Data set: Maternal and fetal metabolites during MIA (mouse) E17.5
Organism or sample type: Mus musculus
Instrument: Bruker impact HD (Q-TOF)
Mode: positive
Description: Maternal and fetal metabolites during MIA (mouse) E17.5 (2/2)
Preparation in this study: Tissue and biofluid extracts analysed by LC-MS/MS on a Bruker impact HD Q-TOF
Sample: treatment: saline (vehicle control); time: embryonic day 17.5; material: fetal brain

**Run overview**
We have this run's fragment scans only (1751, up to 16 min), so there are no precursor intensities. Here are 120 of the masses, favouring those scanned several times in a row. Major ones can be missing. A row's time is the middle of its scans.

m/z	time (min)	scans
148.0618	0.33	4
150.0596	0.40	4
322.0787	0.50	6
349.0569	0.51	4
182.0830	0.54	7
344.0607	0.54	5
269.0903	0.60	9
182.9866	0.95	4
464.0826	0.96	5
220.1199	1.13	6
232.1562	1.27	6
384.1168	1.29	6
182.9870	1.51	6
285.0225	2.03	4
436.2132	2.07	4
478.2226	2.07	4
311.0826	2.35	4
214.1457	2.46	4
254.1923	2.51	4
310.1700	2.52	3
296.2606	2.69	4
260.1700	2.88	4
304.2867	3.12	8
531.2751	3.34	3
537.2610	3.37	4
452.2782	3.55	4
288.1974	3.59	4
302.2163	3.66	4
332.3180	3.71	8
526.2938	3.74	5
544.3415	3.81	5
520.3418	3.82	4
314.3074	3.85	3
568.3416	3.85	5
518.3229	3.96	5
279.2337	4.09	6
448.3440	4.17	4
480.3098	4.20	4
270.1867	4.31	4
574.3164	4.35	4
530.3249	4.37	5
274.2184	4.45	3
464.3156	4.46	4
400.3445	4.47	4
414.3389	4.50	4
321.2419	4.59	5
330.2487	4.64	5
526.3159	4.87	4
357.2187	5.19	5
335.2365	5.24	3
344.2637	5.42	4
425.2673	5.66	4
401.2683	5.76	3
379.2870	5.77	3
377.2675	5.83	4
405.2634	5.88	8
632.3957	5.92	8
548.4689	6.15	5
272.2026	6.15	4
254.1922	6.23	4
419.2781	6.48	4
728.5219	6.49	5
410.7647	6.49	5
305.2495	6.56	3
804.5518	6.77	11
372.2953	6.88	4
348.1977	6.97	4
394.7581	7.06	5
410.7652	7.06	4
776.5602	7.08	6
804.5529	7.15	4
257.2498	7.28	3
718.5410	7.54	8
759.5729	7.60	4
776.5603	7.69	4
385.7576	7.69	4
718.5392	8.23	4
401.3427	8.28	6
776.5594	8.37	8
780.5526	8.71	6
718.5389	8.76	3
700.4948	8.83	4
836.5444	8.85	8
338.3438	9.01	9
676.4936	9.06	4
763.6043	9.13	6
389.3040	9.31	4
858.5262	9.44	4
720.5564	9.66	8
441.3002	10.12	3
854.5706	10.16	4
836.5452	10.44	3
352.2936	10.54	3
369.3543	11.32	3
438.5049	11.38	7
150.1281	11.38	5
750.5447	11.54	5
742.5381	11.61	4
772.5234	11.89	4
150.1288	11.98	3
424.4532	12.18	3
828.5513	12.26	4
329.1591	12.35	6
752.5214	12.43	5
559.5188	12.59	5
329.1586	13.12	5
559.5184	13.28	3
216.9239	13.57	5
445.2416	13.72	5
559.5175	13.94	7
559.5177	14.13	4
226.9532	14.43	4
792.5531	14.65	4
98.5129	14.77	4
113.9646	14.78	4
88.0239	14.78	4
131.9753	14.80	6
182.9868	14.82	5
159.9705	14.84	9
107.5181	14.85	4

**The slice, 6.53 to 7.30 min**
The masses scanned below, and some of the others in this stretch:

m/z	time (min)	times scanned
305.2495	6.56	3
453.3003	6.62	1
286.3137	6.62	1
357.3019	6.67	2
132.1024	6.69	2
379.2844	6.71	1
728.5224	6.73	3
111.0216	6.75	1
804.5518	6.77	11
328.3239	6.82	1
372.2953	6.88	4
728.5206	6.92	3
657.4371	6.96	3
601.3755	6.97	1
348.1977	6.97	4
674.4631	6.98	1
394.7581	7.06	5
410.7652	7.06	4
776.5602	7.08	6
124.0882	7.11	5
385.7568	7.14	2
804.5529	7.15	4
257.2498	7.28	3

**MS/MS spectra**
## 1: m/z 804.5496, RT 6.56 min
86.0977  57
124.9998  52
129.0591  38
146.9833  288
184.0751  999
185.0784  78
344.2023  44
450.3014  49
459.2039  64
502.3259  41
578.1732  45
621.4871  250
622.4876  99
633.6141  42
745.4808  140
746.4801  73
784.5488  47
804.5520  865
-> Tentative composition C44H80NNaO8P+. This scan alone may not settle the call. Estimated probability 0.71.
Peak formulas, by exact mass:
  804.5520 C44H80NNaO8P+ (precursor)
  746.4801 C40H70NNaO8P+
  745.4808 C41H71NaO8P+
  146.9833 C2H5NaO4P+
  86.0977 C5H12N+

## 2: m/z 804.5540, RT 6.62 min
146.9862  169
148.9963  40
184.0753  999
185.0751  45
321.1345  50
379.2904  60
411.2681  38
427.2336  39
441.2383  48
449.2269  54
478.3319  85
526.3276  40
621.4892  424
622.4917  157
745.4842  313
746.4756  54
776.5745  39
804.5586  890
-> Probably PC 38:7, C46H78NO8P, as [M+H]+. Estimated probability 0.88.
Peak formulas, by exact mass:
  804.5586 C46H79NO8P+ (precursor)
  745.4842 C43H70O8P+
  478.3319 C24H49NO6P+
  184.0753 C5H15NO4P+
  146.9862 C4H4O4P+

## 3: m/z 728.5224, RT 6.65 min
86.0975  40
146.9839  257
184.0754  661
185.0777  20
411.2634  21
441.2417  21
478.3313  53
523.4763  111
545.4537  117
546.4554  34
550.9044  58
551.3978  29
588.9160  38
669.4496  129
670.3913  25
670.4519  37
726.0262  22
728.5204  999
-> Tentative composition C38H76NNaO8P+. Estimated probability 0.87. Likely class: Glycerophospholipids.
Peak formulas, by exact mass:
  728.5204 C38H76NNaO8P+ (precursor)
  669.4496 C35H67NaO8P+
  146.9839 C2H5NaO4P+
  86.0975 C5H12N+

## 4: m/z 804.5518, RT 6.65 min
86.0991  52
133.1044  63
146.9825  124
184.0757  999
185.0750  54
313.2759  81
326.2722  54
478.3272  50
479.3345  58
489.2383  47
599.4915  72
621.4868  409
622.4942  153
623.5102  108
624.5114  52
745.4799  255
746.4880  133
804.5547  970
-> Composition C44H80NNaO8P+; not identified further. Estimated probability 0.98. Likely class: Glycerophospholipids.
Peak formulas, by exact mass:
  804.5547 C44H80NNaO8P+ (precursor)
  746.4880 C41H72NaO8P+•
  745.4799 C41H71NaO8P+
  623.5102 C41H67O4+
  479.3345 C28H48O4P+
  326.2722 C19H36NO3+
  313.2759 C19H37O3+
  146.9825 C2H5NaO4P+

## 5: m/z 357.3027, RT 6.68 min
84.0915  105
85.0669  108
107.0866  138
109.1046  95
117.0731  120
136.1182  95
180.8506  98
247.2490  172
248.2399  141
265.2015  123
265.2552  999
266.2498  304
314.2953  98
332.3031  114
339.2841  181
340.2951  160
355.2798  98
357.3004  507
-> Composition C21H41O4+; not identified further. This scan alone may not settle the call.

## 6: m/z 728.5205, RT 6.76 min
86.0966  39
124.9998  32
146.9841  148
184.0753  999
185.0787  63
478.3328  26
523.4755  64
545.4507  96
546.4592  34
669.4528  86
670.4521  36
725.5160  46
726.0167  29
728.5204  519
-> Tentative composition C38H76NNaO8P+. Estimated probability 0.87. Likely class: Glycerophospholipids.
Peak formulas, by exact mass:
  728.5204 C38H76NNaO8P+ (precursor)
  669.4528 C35H67NaO8P+

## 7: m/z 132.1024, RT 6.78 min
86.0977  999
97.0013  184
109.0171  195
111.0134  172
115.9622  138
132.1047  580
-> Losses from the precursor: CH2O2 to 86.0977. Fragments with one fitting formula: 86.0977 C5H12N+. Possible markers: 86.0977 (leucine or isoleucine immonium). Tentative formulas, best first: C6H14NO2+, score 0.23.

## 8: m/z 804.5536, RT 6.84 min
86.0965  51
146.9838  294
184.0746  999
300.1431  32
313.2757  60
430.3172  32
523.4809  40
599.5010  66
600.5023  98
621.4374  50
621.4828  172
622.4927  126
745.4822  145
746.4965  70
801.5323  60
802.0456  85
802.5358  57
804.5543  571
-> Probably PC 38:7, C46H78NO8P, as [M+H]+. Estimated probability 0.90.
Peak formulas, by exact mass:
  804.5543 C46H79NO8P+ (precursor)
  745.4822 C43H70O8P+
  600.5023 C38H66NO4+
  313.2757 C19H37O3+
  184.0746 C5H15NO4P+
  86.0965 C5H12N+

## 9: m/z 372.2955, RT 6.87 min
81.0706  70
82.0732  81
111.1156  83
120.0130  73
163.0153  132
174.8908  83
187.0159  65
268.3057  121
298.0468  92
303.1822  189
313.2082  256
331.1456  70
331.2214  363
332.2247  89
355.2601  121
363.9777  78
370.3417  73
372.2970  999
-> Tentative composition C21H42NO2S+. This scan alone may not settle the call.

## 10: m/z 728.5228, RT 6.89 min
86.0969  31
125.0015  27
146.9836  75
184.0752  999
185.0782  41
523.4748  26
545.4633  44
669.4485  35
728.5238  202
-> Tentative composition C38H76NNaO8P+. Estimated probability 0.87. Likely class: Glycerophospholipids.
Peak formulas, by exact mass:
  545.4633 C35H61O4+
  146.9836 C2H5NaO4P+

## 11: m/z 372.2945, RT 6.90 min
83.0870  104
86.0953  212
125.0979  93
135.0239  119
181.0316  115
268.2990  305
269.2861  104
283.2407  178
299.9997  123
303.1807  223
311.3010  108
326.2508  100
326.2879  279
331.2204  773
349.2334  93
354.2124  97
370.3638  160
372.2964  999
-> Tentative composition C21H42NO2S+. This scan alone may not settle the call.

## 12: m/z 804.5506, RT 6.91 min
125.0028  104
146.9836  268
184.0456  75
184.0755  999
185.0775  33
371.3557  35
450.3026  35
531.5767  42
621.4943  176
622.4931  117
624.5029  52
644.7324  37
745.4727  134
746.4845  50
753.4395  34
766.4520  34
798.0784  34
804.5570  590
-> Probably PC 38:7, C46H78NO8P, as [M+H]+. Estimated probability 0.88.
Peak formulas, by exact mass:
  804.5570 C46H79NO8P+ (precursor)
  746.4845 C42H69NO8P+
  621.4943 C41H65O4+
  184.0755 C5H15NO4P+

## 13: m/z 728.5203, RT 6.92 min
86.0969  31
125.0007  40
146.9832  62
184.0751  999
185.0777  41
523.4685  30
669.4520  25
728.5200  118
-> Tentative composition C38H76NNaO8P+. Estimated probability 0.87. Likely class: Glycerophospholipids.
Peak formulas, by exact mass:
  728.5200 C38H76NNaO8P+ (precursor)
  146.9832 C2H5NaO4P+

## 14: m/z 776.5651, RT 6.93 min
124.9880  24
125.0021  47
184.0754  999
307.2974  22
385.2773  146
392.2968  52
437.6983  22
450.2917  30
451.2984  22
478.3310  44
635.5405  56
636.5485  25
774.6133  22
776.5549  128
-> Composition C45H79NO7P+; not identified further. Estimated probability 0.98. Likely class: Glycerophospholipids.
Peak formulas, by exact mass:
  478.3310 C24H49NO6P+
  385.2773 C25H37O3+
  184.0754 C5H15NO4P+

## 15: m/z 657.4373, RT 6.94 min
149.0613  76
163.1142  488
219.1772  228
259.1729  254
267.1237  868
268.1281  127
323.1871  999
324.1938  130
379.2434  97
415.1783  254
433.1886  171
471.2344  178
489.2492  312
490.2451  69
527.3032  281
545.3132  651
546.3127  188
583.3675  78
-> [M+H]+ of C39H60O8; a weak lead is CC(C)(C)c1cc(CCC(=O)OCC(CO)(CO)COC(=O)CCc2cc(C(C)(C)C)c(O)c(C(C)(C)C)c2)cc(C(C)(C)C)c1O or something close to it. Estimated probability 0.52. Likely class: Benzene and substituted derivatives.
Peak formulas, by exact mass:
  583.3675 C35H51O7+
  545.3132 C31H45O8+
  527.3032 C31H43O7+
  489.2492 C27H37O8+
  433.1886 C23H29O8+
  415.1783 C23H27O7+
  324.1938 C18H28O5+•
  323.1871 C18H27O5+
  267.1237 C14H19O5+
  219.1772 C15H23O+
  149.0613 C9H9O2+
Candidates for C39H60O8 [M+H]+, with the chance of each:
  0.49 CC(C)(C)c1cc(CCC(=O)OCC(CO)(CO)COC(=O)CCc2cc(C(C)(C)C)c(O)c(C(C)(C)C)c2)cc(C(C)(C)C)c1O
  0.07 CC(C)(C)c1cc(CCC(=O)OCC(C)(COC(=O)CCc2cc(C(C)(C)C)c(O)c(C(C)(C)C)c2)C(O)O)cc(C(C)(C)C)c1O
  0.44 not listed

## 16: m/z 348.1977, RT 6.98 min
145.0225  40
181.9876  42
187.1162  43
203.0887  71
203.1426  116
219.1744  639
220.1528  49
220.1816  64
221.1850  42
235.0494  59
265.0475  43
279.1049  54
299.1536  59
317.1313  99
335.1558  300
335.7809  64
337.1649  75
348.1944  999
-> Unassigned.

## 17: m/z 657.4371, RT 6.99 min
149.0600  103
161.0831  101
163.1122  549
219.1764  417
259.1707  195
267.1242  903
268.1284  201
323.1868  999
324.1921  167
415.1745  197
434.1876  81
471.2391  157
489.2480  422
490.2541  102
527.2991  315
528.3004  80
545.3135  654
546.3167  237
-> [M+H]+ of C39H60O8; a weak lead is CC(C)(C)c1cc(CCC(=O)OCC(CO)(CO)COC(=O)CCc2cc(C(C)(C)C)c(O)c(C(C)(C)C)c2)cc(C(C)(C)C)c1O or something close to it. Estimated probability 0.52. Likely class: Benzene and substituted derivatives.
Peak formulas, by exact mass:
  545.3135 C31H45O8+
  471.2391 C27H35O7+
  323.1868 C18H27O5+
  267.1242 C14H19O5+
  259.1707 C17H23O2+
  219.1764 C15H23O+
  163.1122 C11H15O+
  149.0600 C9H9O2+
Candidates for C39H60O8 [M+H]+, with the chance of each:
  0.49 CC(C)(C)c1cc(CCC(=O)OCC(CO)(CO)COC(=O)CCc2cc(C(C)(C)C)c(O)c(C(C)(C)C)c2)cc(C(C)(C)C)c1O
  0.07 CC(C)(C)c1cc(CCC(=O)OCC(C)(COC(=O)CCc2cc(C(C)(C)C)c(O)c(C(C)(C)C)c2)C(O)O)cc(C(C)(C)C)c1O
  0.44 not listed

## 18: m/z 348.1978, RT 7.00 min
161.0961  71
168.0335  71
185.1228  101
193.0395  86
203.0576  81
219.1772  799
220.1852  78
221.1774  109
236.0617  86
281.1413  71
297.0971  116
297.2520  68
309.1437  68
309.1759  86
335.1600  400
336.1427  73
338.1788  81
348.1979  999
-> Tentative composition C23H26NO2+. Some main peaks are unassigned, so the spectrum may be mixed.

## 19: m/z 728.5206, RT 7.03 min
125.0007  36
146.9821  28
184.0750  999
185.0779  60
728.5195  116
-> Lipid PC 32:3 (C40H74NO8P, [M+H]+); chains and positions are not fixed. Estimated probability 0.97.
Peak formulas, by exact mass:
  728.5195 C40H75NO8P+ (precursor)
  184.0750 C5H15NO4P+

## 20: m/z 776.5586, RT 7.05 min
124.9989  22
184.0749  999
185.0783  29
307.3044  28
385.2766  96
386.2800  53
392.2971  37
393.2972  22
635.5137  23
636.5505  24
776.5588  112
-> Composition C45H79NO7P+; not identified further. Estimated probability 0.98. Likely class: Glycerophospholipids.
Peak formulas, by exact mass:
  776.5588 C45H79NO7P+ (precursor)
  184.0749 C5H15NO4P+

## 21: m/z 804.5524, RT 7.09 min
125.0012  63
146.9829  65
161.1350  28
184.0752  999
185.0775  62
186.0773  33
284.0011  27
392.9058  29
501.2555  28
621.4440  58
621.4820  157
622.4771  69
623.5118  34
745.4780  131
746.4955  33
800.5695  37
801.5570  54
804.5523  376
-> Tentative composition C46H79NO8P+. Estimated probability 0.58.
Peak formulas, by exact mass:
  804.5523 C46H79NO8P+ (precursor)
  184.0752 C5H15NO4P+
  125.0012 C2H6O4P+

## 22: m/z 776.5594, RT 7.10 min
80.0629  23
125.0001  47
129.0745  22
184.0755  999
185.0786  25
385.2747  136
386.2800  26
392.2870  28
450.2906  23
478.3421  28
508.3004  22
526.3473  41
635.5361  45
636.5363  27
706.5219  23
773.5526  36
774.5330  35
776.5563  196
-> Composition C45H79NO7P+; not identified further. Estimated probability 0.98. Likely class: Glycerophospholipids.
Peak formulas, by exact mass:
  776.5563 C45H79NO7P+ (precursor)
  184.0755 C5H15NO4P+
  125.0001 C2H6O4P+

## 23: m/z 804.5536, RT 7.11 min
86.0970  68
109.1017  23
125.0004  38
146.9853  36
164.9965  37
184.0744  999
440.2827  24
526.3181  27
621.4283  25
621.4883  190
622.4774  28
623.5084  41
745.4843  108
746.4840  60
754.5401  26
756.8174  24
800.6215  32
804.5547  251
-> Lipid PC 38:7 (C46H78NO8P, [M+H]+); chains and positions are not fixed. Estimated probability 0.90.
Peak formulas, by exact mass:
  804.5547 C46H79NO8P+ (precursor)
  746.4840 C42H69NO8P+
  745.4843 C43H70O8P+
  621.4883 C34H70O7P+
  184.0744 C5H15NO4P+
  86.0970 C5H12N+

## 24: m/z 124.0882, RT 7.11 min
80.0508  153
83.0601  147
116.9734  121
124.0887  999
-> Tentative composition C6H10N3+. This scan alone may not settle the call. Estimated probability 0.64.
Peak formulas, by exact mass:
  124.0887 C6H10N3+ (precursor)
  83.0601 C4H7N2+
  80.0508 C5H6N+

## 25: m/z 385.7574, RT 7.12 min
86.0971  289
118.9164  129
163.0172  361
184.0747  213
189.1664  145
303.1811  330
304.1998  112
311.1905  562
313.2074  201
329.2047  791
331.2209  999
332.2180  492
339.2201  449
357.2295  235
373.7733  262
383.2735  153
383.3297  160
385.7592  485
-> Fragments with one fitting formula: 86.0971 C5H12N+.

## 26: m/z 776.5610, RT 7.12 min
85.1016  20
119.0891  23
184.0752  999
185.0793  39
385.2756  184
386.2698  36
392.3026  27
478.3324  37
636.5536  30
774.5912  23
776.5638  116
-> Composition C45H79NO7P+; not identified further. Estimated probability 0.97. Likely class: Glycerophospholipids.
Peak formulas, by exact mass:
  776.5638 C45H79NO7P+ (precursor)
  184.0752 C5H15NO4P+

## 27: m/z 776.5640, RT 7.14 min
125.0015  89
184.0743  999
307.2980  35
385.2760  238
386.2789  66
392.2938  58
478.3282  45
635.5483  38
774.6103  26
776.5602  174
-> Composition C45H79NO7P+; not identified further. Estimated probability 1.00. Likely class: Glycerophospholipids.
Peak formulas, by exact mass:
  776.5602 C45H79NO7P+ (precursor)
  392.2938 C20H43NO4P+
  184.0743 C5H15NO4P+
  125.0015 C2H6O4P+

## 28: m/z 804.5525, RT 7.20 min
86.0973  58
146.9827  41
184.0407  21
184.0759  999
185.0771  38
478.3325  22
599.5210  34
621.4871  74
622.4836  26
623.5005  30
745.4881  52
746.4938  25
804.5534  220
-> Composition C46H79NO8P+; not identified further.

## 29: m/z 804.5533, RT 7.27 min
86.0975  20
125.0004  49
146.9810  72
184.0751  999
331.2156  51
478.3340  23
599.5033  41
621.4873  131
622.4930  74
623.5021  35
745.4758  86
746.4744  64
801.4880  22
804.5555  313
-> Lipid PC 38:7 (C46H78NO8P, [M+H]+); chains and positions are not fixed. Estimated probability 0.92.
Peak formulas, by exact mass:
  184.0751 C5H15NO4P+
  125.0004 C2H6O4P+

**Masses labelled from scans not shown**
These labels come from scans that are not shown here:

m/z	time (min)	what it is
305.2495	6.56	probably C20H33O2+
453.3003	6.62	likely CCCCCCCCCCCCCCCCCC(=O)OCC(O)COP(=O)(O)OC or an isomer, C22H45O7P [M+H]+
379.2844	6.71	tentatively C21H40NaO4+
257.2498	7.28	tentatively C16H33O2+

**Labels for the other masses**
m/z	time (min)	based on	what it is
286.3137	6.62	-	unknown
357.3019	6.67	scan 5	probably C21H41O4+
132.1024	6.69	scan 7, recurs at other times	unknown (perhaps background, or a peak's tail)
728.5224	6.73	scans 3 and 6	tentatively C38H76NNaO8P+
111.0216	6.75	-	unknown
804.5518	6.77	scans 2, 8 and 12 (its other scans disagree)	likely PC 38:7, C46H78NO8P [M+H]+
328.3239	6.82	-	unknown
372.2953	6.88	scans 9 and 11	tentatively C21H42NO2S+
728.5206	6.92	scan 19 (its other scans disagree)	PC 32:3, C40H74NO8P [M+H]+
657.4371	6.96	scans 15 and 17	tentatively CC(C)(C)c1cc(CCC(=O)OCC(CO)(CO)COC(=O)CCc2cc(C(C)(C)C)c(O)c(C(C)(C)C)c2)cc(C(C)(C)C)c1O or an isomer, C39H60O8 [M+H]+, usually a lab contaminant
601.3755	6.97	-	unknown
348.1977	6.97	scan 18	tentatively C23H26NO2+ (the spectrum may be mixed)
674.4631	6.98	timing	probably [M+NH4]+ of the molecule that gives 657.4371 (C39H60O8), usually a lab contaminant
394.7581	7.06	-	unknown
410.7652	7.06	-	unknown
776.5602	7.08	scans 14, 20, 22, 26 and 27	C45H79NO7P+
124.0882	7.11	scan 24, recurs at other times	tentatively C6H10N3+ (perhaps background, or a peak's tail)
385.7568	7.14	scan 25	unknown
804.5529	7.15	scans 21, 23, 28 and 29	PC 38:7, C46H78NO8P [M+H]+

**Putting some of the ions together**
- At 6.96 min, 2 masses probably come from one molecule, tentatively CC(C)(C)c1cc(CCC(=O)OCC(CO)(CO)COC(=O)CCc2cc(C(C)(C)C)c(O)c(C(C)(C)C)c2)cc(C(C)(C)C)c1O or an isomer (C39H60O8), usually a lab contaminant: 657.4371 [M+H]+ and 674.4631 [M+NH4]+.